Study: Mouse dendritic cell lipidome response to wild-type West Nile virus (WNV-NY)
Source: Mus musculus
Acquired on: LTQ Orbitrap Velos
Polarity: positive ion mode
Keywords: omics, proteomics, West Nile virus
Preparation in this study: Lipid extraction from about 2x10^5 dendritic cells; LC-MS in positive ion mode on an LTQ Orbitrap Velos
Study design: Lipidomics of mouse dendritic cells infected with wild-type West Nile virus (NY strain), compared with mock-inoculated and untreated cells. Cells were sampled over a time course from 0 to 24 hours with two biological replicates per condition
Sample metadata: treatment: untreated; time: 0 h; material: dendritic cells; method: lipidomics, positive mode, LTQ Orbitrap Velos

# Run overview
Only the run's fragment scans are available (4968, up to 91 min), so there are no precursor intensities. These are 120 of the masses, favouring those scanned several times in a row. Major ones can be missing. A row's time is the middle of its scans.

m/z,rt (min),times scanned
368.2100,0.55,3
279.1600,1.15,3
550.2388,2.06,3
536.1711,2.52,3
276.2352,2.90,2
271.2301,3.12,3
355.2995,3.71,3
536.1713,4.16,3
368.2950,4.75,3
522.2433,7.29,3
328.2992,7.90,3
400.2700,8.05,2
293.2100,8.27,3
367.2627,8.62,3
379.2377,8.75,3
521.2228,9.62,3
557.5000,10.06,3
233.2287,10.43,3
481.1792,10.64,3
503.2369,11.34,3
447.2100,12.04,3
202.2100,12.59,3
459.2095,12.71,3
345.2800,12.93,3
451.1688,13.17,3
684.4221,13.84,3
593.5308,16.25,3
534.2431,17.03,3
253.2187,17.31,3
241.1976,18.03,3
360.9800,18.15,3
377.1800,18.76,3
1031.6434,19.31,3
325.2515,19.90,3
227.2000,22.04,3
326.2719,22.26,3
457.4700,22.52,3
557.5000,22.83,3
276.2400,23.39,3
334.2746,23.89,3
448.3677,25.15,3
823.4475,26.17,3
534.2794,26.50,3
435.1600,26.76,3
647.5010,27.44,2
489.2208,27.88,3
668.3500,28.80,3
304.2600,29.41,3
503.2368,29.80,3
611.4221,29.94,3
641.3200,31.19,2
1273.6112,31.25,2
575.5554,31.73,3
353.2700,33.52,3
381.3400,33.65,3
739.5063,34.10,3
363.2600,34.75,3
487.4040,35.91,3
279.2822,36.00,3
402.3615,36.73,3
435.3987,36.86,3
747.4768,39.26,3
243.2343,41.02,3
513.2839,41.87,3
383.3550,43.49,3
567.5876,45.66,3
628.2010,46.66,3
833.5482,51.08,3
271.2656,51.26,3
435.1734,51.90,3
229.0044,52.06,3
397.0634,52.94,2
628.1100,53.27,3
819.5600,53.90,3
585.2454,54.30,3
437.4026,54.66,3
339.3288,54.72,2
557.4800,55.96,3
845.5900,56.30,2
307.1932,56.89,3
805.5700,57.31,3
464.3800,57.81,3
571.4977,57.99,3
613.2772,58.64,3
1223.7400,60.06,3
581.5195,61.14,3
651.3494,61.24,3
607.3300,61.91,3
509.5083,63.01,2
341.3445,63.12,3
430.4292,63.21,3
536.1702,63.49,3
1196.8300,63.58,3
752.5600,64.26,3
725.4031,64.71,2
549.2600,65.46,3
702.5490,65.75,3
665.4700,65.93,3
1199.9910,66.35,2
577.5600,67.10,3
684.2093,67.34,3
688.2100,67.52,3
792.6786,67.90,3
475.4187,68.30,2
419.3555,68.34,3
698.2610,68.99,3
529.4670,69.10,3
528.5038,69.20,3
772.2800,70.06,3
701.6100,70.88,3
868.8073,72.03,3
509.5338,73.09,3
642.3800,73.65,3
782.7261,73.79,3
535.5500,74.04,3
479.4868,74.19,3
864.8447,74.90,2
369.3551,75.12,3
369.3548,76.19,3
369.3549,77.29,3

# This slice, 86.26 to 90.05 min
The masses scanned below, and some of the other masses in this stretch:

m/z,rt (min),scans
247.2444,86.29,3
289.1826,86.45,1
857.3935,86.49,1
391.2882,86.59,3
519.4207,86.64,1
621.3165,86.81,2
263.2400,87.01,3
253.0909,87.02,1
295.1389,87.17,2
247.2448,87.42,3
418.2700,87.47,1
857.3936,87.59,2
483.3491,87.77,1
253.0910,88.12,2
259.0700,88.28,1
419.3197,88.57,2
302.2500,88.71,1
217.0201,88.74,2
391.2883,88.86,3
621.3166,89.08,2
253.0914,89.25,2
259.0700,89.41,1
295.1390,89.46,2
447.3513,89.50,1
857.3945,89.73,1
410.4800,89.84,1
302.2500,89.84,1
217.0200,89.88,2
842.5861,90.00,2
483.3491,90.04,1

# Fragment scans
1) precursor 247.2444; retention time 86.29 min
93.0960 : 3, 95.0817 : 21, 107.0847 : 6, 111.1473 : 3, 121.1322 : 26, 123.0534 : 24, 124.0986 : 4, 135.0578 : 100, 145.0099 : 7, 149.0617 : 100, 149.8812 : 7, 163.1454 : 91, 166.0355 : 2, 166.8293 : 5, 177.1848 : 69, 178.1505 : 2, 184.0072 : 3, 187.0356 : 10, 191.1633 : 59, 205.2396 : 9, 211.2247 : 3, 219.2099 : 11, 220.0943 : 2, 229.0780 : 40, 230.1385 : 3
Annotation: Composition C18H31+; not identified further. A better scan would help confirm this. Some main peaks are unassigned, so the spectrum may be mixed.

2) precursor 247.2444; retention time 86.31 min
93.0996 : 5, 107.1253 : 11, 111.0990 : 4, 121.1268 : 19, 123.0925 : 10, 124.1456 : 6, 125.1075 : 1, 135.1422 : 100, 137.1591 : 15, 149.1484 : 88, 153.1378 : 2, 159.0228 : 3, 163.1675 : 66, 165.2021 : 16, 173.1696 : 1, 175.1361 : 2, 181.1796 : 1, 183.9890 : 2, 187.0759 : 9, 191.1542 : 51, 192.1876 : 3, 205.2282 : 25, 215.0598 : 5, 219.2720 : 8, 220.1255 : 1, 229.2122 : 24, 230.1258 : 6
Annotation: Composition C18H31+; not identified further. A better scan would help confirm this. Some main peaks are unassigned, so the spectrum may be mixed.

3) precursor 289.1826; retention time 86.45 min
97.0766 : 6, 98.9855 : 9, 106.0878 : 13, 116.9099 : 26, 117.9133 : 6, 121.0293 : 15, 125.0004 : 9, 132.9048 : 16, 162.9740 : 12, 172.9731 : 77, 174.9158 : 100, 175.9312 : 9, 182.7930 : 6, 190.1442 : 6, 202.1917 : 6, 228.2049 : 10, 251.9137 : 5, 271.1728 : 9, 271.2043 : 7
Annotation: Tentative composition C18H25O3+. A better scan would help confirm this.

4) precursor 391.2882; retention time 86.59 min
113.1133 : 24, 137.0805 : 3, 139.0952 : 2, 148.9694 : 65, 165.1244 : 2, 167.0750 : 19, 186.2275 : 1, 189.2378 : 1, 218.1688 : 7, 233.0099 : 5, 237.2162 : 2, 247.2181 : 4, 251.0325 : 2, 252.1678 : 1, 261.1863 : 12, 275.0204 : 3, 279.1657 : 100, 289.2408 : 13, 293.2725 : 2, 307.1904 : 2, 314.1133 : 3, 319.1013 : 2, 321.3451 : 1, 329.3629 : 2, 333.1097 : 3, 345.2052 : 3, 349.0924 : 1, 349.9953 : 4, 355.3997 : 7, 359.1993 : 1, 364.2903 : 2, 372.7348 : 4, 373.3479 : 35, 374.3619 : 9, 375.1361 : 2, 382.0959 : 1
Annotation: Tentative composition C24H39O4+. Some main peaks are unassigned, so the spectrum may be mixed.

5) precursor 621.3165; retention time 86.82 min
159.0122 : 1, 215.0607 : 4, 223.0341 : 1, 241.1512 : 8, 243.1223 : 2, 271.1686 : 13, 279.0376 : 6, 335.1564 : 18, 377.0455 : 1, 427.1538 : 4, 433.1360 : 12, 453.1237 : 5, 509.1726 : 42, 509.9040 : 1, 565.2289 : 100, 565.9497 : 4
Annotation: Composition C33H51O7P2+; not identified further. A better scan would help confirm this. Some main peaks are unassigned, so the spectrum may be mixed.

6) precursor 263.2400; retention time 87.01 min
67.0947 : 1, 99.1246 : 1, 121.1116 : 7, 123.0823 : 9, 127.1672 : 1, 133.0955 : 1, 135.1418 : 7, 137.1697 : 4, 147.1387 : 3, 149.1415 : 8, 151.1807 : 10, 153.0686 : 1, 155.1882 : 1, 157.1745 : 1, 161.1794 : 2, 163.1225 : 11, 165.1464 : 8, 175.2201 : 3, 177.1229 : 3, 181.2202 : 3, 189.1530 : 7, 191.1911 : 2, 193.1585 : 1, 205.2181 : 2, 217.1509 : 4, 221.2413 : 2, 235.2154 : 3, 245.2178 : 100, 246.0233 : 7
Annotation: Composition C18H31O+; not identified further. A better scan would help confirm this. Some main peaks are unassigned, so the spectrum may be mixed.

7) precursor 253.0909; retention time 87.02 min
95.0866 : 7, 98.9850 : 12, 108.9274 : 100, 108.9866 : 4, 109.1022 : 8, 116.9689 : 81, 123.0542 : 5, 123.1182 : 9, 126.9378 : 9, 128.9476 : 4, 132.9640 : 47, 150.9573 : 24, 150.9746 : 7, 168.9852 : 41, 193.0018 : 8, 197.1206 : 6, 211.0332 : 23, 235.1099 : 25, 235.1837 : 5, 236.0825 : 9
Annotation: By mass alone: 123.1182 C9H15+, 109.1022 C8H13+, 95.0866 C7H11+. No formula scored well. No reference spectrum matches.

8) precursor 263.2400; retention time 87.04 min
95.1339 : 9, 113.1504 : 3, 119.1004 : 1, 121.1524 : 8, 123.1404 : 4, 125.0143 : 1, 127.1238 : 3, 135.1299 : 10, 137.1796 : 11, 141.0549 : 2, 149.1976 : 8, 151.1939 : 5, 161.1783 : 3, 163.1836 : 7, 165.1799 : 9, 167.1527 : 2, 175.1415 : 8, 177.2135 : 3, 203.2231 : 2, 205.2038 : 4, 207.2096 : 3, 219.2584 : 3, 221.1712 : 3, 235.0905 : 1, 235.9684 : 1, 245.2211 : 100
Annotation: Composition C18H31O+; not identified further. A better scan would help confirm this. Some main peaks are unassigned, so the spectrum may be mixed.

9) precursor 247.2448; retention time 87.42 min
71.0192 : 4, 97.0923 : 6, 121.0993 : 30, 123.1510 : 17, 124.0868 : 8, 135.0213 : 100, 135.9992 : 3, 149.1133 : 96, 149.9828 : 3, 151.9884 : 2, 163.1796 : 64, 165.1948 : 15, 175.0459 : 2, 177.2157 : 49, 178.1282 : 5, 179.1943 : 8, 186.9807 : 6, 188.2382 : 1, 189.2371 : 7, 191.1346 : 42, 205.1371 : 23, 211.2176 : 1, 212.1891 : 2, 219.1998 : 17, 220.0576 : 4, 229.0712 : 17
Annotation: Composition C18H31+; not identified further. A better scan would help confirm this. Some main peaks are unassigned, so the spectrum may be mixed.

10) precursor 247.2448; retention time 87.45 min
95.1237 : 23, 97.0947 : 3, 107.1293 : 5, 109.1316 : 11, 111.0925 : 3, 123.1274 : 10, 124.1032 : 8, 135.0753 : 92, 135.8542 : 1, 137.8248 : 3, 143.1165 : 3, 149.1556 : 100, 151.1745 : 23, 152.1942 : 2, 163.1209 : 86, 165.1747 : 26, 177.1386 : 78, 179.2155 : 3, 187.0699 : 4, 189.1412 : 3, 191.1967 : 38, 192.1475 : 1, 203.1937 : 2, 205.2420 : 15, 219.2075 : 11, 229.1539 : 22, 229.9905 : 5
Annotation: Composition C18H31+; not identified further. A better scan would help confirm this. Some main peaks are unassigned, so the spectrum may be mixed.

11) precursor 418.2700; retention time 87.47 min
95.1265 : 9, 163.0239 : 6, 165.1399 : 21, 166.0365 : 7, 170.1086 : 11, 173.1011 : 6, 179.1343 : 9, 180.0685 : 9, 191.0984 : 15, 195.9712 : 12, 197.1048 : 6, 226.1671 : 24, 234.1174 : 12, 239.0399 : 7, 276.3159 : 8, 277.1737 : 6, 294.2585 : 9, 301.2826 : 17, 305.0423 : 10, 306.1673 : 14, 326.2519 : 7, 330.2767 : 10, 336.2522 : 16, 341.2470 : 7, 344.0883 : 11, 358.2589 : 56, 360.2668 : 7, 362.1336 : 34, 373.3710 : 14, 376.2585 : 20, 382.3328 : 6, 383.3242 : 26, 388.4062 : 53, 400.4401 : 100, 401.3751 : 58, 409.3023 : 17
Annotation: Losses from the precursor: C2H2O to 376.2585. By mass alone: 165.1399 C10H17N2+. No formula scored well. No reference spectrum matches.

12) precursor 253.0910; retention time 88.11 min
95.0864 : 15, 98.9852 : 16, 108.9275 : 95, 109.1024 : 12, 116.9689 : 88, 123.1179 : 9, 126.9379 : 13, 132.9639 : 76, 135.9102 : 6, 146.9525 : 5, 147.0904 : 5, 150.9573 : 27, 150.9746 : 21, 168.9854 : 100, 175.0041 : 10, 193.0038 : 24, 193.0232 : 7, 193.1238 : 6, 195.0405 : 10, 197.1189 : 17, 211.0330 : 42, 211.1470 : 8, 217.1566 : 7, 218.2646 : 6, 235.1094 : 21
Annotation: By mass alone: 123.1179 C9H15+, 109.1024 C8H13+, 95.0864 C7H11+. No formula scored well. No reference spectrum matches.

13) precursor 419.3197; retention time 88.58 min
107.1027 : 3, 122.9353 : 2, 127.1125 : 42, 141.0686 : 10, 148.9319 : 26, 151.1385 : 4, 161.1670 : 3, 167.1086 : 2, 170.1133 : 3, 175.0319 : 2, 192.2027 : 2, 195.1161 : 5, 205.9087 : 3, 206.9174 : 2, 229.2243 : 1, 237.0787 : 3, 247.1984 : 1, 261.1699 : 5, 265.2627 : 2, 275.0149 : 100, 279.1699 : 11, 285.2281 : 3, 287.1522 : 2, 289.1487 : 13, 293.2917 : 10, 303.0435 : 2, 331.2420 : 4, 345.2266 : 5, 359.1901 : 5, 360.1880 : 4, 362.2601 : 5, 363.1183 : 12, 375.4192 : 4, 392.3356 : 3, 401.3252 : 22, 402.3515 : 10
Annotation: Tentative composition C26H43O4+. A better scan would help confirm this. Some main peaks are unassigned, so the spectrum may be mixed.

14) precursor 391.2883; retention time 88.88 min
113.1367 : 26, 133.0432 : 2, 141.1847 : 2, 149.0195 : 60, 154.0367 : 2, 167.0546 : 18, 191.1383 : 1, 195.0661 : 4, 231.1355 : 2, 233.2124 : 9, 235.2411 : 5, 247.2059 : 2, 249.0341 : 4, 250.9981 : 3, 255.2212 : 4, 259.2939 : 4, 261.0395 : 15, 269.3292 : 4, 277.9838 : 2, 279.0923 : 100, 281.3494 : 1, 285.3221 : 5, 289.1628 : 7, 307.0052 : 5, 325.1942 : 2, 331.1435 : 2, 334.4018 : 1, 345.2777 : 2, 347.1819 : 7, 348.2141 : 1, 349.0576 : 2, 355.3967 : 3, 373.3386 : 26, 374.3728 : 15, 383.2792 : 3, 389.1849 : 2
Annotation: Tentative composition C24H39O4+. Some main peaks are unassigned, so the spectrum may be mixed.

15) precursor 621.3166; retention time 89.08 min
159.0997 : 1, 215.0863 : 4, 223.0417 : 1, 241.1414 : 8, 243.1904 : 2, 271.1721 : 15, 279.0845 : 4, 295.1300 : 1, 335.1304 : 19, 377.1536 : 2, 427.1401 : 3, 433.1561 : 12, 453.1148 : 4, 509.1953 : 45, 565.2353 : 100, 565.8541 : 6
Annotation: Composition C33H51O7P2+; not identified further. A better scan would help confirm this. Some main peaks are unassigned, so the spectrum may be mixed.

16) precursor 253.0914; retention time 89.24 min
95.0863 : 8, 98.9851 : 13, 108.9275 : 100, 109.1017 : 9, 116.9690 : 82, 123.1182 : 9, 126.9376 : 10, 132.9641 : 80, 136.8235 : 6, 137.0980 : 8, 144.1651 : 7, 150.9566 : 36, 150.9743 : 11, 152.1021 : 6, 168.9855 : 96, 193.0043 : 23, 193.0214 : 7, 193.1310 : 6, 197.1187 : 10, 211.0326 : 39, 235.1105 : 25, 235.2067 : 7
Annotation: By mass alone: 137.0980 C9H13O+, 123.1182 C9H15+, 109.1017 C8H13+, 95.0863 C7H11+. No formula scored well. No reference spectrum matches.

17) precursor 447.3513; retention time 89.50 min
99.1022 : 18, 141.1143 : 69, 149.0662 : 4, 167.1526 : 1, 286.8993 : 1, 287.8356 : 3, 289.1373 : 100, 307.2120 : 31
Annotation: Tentative composition C28H47O4+. A better scan would help confirm this. Some main peaks are unassigned, so the spectrum may be mixed.

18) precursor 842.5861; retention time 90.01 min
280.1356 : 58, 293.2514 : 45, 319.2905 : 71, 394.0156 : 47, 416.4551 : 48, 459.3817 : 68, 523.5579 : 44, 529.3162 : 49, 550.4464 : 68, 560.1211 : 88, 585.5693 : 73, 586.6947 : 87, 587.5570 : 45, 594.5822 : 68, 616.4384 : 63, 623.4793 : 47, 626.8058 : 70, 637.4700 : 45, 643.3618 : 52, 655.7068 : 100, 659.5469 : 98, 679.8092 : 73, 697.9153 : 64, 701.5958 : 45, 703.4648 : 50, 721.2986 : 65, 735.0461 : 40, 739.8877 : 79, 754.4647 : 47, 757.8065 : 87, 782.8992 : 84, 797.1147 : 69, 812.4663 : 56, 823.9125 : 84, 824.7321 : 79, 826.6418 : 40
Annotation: Tentative composition C50H76N5O6+. This ion alone may not settle the call.

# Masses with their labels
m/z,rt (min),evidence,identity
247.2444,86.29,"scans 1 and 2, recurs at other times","probably C18H31+ (the spectrum may be mixed) (perhaps background, or a peak's tail)"
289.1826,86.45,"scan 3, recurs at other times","tentatively C18H25O3+ (perhaps background, or a peak's tail)"
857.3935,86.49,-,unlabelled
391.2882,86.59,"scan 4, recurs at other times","tentatively C24H39O4+ (the spectrum may be mixed) (perhaps background, or a peak's tail)"
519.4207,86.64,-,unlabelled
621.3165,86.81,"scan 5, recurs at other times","probably C33H51O7P2+ (the spectrum may be mixed) (perhaps background, or a peak's tail)"
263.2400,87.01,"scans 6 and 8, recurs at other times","probably C18H31O+ (the spectrum may be mixed) (perhaps background, or a peak's tail)"
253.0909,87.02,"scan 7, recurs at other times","unlabelled (perhaps background, or a peak's tail)"
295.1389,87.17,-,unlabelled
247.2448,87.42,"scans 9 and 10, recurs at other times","probably C18H31+ (the spectrum may be mixed) (perhaps background, or a peak's tail)"
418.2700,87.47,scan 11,unlabelled
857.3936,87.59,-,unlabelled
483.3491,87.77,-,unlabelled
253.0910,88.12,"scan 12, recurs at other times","unlabelled (perhaps background, or a peak's tail)"
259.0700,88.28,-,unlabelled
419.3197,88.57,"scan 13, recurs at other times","tentatively C26H43O4+ (the spectrum may be mixed) (perhaps background, or a peak's tail)"
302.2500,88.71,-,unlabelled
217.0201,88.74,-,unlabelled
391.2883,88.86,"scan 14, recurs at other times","tentatively C24H39O4+ (the spectrum may be mixed) (perhaps background, or a peak's tail)"
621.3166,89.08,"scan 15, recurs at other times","probably C33H51O7P2+ (the spectrum may be mixed) (perhaps background, or a peak's tail)"
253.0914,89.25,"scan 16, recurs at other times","unlabelled (perhaps background, or a peak's tail)"
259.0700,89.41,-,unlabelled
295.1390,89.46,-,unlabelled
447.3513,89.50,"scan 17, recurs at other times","tentatively C28H47O4+ (the spectrum may be mixed) (perhaps background, or a peak's tail)"
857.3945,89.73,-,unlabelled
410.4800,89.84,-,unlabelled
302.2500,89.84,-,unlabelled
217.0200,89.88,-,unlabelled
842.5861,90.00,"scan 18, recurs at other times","tentatively C50H76N5O6+ (perhaps background, or a peak's tail)"
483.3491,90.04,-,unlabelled